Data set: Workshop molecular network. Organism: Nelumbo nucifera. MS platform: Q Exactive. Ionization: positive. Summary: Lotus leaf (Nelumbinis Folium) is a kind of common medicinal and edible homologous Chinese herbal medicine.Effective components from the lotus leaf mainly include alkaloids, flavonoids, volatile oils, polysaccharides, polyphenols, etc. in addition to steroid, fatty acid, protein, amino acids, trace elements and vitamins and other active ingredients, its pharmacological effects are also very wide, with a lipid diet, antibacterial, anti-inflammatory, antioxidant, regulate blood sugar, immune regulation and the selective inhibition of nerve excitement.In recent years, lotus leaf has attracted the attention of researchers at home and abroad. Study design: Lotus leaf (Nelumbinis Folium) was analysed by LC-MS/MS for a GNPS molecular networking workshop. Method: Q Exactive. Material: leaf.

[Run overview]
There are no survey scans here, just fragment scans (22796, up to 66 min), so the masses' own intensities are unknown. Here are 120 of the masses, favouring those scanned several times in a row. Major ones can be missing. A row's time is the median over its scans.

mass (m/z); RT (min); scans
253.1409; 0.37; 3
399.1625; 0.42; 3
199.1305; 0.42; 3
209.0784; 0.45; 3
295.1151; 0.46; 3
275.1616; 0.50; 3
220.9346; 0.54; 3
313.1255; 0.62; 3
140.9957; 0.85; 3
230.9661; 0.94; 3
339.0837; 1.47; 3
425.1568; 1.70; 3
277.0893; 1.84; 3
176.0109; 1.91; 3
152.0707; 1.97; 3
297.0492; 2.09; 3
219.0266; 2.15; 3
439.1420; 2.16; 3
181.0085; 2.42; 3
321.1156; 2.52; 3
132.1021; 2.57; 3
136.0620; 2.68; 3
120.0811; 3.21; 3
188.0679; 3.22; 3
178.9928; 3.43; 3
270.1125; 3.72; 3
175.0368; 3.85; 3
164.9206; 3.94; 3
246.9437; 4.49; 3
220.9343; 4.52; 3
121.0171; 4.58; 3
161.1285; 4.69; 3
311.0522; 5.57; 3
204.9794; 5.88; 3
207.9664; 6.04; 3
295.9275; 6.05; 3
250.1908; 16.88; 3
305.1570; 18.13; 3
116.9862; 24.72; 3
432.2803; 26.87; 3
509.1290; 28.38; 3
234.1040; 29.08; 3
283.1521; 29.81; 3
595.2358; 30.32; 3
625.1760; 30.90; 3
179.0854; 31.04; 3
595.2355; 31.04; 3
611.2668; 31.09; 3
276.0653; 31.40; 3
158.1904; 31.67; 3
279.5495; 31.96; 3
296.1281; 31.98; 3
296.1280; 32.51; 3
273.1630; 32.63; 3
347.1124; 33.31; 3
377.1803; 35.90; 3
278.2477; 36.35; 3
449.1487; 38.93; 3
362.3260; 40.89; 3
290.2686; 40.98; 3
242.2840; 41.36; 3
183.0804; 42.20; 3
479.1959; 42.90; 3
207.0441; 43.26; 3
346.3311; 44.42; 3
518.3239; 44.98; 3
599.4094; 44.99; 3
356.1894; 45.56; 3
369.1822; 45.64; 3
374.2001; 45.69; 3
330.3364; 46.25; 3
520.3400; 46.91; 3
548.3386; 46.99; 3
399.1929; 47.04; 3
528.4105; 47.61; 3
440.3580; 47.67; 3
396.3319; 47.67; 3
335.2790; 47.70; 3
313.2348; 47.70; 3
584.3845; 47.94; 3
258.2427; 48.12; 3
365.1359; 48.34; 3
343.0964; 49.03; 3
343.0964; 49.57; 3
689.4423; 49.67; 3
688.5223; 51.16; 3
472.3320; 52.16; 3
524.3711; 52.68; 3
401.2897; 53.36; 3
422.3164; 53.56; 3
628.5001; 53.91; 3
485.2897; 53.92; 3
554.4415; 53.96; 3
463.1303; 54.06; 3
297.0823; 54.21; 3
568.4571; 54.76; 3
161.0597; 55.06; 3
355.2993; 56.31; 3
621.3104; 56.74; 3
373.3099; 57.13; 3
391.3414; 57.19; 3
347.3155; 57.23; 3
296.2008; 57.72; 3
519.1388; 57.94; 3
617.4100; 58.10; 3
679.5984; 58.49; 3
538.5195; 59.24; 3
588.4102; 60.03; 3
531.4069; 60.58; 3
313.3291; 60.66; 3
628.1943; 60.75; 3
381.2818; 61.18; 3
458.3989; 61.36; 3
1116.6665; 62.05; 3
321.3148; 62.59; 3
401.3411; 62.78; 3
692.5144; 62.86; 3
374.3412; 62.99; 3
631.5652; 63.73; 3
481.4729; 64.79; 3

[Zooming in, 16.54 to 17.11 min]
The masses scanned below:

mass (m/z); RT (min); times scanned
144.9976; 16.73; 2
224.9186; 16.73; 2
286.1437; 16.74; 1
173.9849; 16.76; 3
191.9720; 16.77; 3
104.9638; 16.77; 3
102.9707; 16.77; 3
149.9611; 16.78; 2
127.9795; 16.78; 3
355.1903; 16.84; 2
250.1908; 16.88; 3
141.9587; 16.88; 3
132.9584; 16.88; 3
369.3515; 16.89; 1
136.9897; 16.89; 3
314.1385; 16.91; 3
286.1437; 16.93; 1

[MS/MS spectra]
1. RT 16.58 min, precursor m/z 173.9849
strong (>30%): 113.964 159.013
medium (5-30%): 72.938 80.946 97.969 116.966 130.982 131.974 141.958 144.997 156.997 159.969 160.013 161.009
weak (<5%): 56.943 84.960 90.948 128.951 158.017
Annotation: Reads as inorganic or metal-containing ion. (p = 0.80)

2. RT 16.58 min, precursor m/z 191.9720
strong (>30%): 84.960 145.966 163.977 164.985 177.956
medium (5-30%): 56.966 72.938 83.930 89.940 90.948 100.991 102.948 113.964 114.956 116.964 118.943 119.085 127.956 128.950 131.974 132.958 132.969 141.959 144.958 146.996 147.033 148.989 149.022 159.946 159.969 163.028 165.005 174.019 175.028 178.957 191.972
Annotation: Reads as inorganic or metal-containing ion. (p = 0.80)

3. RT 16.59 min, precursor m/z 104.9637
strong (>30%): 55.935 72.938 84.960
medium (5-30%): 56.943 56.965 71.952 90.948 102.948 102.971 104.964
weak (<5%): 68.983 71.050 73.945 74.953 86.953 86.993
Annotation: Reads as inorganic or metal-containing ion. (p = 0.80)

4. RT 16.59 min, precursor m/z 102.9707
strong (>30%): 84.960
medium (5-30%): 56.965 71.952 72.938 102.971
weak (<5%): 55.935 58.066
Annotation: Reads as inorganic or metal-containing ion. (p = 0.80)

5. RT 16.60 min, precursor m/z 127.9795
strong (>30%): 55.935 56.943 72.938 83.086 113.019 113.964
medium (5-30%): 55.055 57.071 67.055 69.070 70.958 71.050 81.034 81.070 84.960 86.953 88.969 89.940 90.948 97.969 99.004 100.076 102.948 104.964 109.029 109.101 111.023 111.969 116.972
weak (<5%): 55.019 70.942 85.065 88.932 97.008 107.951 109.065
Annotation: Likely iron adduct ion: FeC3H6NO+. (p = 0.97)

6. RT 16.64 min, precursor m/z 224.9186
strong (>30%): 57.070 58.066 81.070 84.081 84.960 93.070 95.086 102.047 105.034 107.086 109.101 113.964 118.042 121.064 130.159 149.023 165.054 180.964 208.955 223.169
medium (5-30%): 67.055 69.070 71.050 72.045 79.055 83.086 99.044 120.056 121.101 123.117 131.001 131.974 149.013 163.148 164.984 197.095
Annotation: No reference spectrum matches. Formula: undetermined.

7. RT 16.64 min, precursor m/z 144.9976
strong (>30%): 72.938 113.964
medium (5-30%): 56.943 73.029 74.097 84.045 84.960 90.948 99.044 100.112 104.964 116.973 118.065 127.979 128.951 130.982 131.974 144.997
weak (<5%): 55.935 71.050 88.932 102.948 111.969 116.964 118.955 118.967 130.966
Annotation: Reads as inorganic or metal-containing ion. (p = 0.80)

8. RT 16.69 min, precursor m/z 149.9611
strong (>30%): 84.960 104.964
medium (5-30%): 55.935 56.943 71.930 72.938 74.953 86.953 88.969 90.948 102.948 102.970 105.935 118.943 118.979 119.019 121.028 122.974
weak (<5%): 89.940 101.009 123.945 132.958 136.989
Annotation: Reads as inorganic or metal-containing ion. (p = 0.80)

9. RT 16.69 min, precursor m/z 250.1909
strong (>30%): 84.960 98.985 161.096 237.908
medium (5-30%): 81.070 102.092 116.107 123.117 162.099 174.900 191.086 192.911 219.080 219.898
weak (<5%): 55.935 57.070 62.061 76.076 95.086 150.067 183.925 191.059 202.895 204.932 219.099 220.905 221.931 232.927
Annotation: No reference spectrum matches. Formula: undetermined. Fragments with one fitting formula: 161.096 C11H13O+, 123.117 C9H15+, 116.107 C6H14NO+, 102.092 C5H12NO+, 81.070 C6H9+.

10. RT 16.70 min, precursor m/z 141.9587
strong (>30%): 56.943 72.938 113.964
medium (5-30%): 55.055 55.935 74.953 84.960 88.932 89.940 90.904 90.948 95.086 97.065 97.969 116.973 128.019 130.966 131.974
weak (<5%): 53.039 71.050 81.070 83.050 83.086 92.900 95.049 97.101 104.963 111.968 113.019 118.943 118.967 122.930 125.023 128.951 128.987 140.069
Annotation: Reads as inorganic or metal-containing ion. (p = 0.80)

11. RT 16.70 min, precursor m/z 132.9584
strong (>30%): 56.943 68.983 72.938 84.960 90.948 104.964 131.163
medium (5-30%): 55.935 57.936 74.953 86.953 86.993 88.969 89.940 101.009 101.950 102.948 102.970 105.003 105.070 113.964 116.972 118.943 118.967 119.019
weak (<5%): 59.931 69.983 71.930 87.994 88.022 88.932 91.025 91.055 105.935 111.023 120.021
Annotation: Reads as inorganic or metal-containing ion. (p = 0.80)

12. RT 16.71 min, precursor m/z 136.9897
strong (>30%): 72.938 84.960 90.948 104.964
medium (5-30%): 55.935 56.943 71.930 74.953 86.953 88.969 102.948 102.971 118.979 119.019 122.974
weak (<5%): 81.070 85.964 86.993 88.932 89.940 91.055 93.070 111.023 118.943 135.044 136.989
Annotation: Reads as inorganic or metal-containing ion. (p = 0.80)

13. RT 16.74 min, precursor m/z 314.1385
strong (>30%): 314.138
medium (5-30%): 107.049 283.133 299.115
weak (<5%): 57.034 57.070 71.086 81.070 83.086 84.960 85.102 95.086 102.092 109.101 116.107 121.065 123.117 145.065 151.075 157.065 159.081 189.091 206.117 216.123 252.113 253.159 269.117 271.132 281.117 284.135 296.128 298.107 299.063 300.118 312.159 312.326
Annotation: Tentative composition C18H20NO4+. (p = 0.79).
Assigned peaks: 57.034 = C3H5O+; 57.070 = C4H9+; 71.086 = C5H11+; 81.070 = C6H9+; 83.086 = C6H11+; 85.102 = C6H13+; 95.086 = C7H11+; 102.092 = C5H12NO+; 107.049 = C7H7O+; 109.101 = C8H13+; 116.107 = C6H14NO+ (loss of C12H6O3); 123.117 = C9H15+ (loss of C9H5NO4); 145.065 = C10H9O+ (loss of C8H11NO3); 151.075 = C9H11O2+ (loss of C9H9NO2); 157.065 = C11H9O+ (loss of C7H11NO3); 159.081 = C11H11O+ (loss of C7H9NO3); 189.091 = C12H13O2+ (loss of C6H7NO2); 206.117 = C12H16NO2+ (loss of C6H4O2); 269.117 = C17H17O3+ (loss of CH3NO); 296.128 = C18H18NO3+ (loss of H2O); 298.107 = C17H16NO4+ (loss of CH4); 299.115 = C17H17NO4+•; 314.138 = C18H20NO4+ (precursor)

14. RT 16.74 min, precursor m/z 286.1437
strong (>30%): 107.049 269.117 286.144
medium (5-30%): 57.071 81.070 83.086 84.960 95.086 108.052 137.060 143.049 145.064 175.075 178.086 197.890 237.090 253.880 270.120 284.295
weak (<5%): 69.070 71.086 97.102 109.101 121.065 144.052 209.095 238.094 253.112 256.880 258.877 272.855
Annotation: Formula C17H19NO3, ion [M+H]+. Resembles Coclaurine (COc1cc2c(cc1O)C(Cc1ccc(O)cc1)NCC2) but not peak for peak; possibly an isomer. Class: Organoheterocyclic compounds > Isoquinolines and derivatives.
Assigned peaks: 107.049 = C7H7O+ (loss of C10H13NO2); 121.065 = C8H9O+ (loss of C9H11NO2); 137.060 = C8H9O2+ (loss of C9H11NO); 143.049 = C10H7O+ (loss of C7H13NO2); 145.064 = C10H9O+ (loss of C7H11NO2); 175.075 = C11H11O2+ (loss of C6H9NO); 178.086 = C10H12NO2+ (loss of C7H8O); 209.095 = C15H13O+ (loss of C2H7NO2); 269.117 = C17H17O3+ (loss of NH3); 286.144 = C17H20NO3+ (precursor)

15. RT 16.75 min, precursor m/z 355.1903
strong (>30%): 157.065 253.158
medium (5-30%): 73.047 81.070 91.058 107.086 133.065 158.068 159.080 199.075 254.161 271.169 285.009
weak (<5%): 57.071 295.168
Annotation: C22H27O4+; most likely C22H26O4 as [M+H]+. No structure assigned. (p = 0.99). Class: Steroids and steroid derivatives.
Assigned peaks: 81.070 = C6H9+; 107.086 = C8H11+; 133.065 = C9H9O+; 157.065 = C11H9O+ (loss of C11H18O3); 159.080 = C11H11O+ (loss of C11H16O3); 199.075 = C13H11O2+ (loss of C9H16O2); 253.158 = C18H21O+ (loss of C4H6O3); 271.169 = C18H23O2+ (loss of C4H4O2)
Possible structures for C22H26O4 [M+H]+ (probability): CC(=O)Oc1ccc2c(c1)CCC1C2=CCC2(C)C(OC(C)=O)CCC12 0.37; other 0.63

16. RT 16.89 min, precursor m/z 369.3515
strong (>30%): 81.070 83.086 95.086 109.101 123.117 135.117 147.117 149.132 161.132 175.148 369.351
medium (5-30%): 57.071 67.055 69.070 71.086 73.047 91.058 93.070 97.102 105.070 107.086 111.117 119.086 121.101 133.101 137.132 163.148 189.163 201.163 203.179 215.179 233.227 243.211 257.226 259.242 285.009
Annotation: The ion is C27H45+. (p = 1.00). Class: Steroids and steroid derivatives.
Assigned peaks: 57.071 = C4H9+; 67.055 = C5H7+; 69.070 = C5H9+; 71.086 = C5H11+; 81.070 = C6H9+; 83.086 = C6H11+; 93.070 = C7H9+; 95.086 = C7H11+; 97.102 = C7H13+; 105.070 = C8H9+; 107.086 = C8H11+; 109.101 = C8H13+; 111.117 = C8H15+; 119.086 = C9H11+; 121.101 = C9H13+; 123.117 = C9H15+; 133.101 = C10H13+; 135.117 = C10H15+; 137.132 = C10H17+; 147.117 = C11H15+; 149.132 = C11H17+; 161.132 = C12H17+; 163.148 = C12H19+; 175.148 = C13H19+ (loss of C14H26); 189.163 = C14H21+ (loss of C13H24); 215.179 = C16H23+ (loss of C11H22); 233.227 = C17H29+ (loss of C10H16); 243.211 = C18H27+ (loss of C9H18); 257.226 = C19H29+ (loss of C8H16); 259.242 = C19H31+ (loss of C8H14); 369.351 = C27H45+ (precursor)

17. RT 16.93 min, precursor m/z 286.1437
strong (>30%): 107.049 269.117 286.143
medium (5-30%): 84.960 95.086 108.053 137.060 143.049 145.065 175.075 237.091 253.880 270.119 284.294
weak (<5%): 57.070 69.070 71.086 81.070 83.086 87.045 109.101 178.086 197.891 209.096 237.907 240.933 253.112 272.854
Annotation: Level 3: C17H19NO3 | [M+H]+ | Coclaurine or isomer | COc1cc2c(cc1O)C(Cc1ccc(O)cc1)NCC2. Compound class: Organoheterocyclic compounds / Isoquinolines and derivatives.
Assigned peaks: 107.049 = C7H7O+ (loss of C10H13NO2); 137.060 = C8H9O2+ (loss of C9H11NO); 143.049 = C10H7O+ (loss of C7H13NO2); 145.065 = C10H9O+ (loss of C7H11NO2); 175.075 = C11H11O2+ (loss of C6H9NO); 178.086 = C10H12NO2+ (loss of C7H8O); 209.096 = C15H13O+ (loss of C2H7NO2); 237.091 = C16H13O2+; 269.117 = C17H17O3+ (loss of NH3); 286.143 = C17H20NO3+ (precursor)

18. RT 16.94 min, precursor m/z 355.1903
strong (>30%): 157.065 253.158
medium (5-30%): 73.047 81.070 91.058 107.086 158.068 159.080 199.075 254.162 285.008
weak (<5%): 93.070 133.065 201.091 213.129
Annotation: C22H27O4+; most likely C22H26O4 as [M+H]+. No structure assigned. (p = 0.99). Class: Steroids and steroid derivatives.
Assigned peaks: 81.070 = C6H9+; 93.070 = C7H9+; 107.086 = C8H11+; 133.065 = C9H9O+; 157.065 = C11H9O+ (loss of C11H18O3); 159.080 = C11H11O+ (loss of C11H16O3); 199.075 = C13H11O2+ (loss of C9H16O2); 253.158 = C18H21O+ (loss of C4H6O3)
Possible structures for C22H26O4 [M+H]+ (probability): CC(=O)Oc1ccc2c(c1)CCC1C2=CCC2(C)C(OC(C)=O)CCC12 0.37; other 0.63

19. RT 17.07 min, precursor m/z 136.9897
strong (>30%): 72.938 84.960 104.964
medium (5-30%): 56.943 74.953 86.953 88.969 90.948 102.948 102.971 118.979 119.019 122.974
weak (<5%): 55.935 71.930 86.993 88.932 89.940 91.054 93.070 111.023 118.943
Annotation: Reads as inorganic or metal-containing ion. (p = 0.80)

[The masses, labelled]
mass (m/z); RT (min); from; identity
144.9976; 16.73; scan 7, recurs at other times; probably an inorganic or metal-containing ion (perhaps background, or a peak's tail)
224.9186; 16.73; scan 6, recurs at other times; no label (perhaps background, or a peak's tail)
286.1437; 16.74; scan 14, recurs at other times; tentatively Coclaurine or an isomer, C17H19NO3 [M+H]+ (perhaps background, or a peak's tail)
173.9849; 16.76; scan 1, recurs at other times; probably an inorganic or metal-containing ion (perhaps background, or a peak's tail)
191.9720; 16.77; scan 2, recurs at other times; probably an inorganic or metal-containing ion (perhaps background, or a peak's tail)
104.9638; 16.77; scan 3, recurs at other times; probably an inorganic or metal-containing ion (perhaps background, or a peak's tail)
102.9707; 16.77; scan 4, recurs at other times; probably an inorganic or metal-containing ion (perhaps background, or a peak's tail)
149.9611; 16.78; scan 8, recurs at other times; probably an inorganic or metal-containing ion (perhaps background, or a peak's tail)
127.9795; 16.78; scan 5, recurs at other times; probably an iron adduct ion (perhaps background, or a peak's tail)
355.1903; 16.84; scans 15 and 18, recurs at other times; probably C22H26O4 [M+H]+ (perhaps background, or a peak's tail)
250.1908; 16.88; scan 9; no label
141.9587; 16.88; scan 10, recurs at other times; probably an inorganic or metal-containing ion (perhaps background, or a peak's tail)
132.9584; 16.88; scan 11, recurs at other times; probably an inorganic or metal-containing ion (perhaps background, or a peak's tail)
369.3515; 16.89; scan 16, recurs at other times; C27H45+ (perhaps background, or a peak's tail)
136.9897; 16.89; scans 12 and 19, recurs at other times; probably an inorganic or metal-containing ion (perhaps background, or a peak's tail)
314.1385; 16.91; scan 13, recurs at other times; tentatively C18H20NO4+ (perhaps background, or a peak's tail)
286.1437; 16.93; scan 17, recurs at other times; tentatively Coclaurine or an isomer, C17H19NO3 [M+H]+ (perhaps background, or a peak's tail)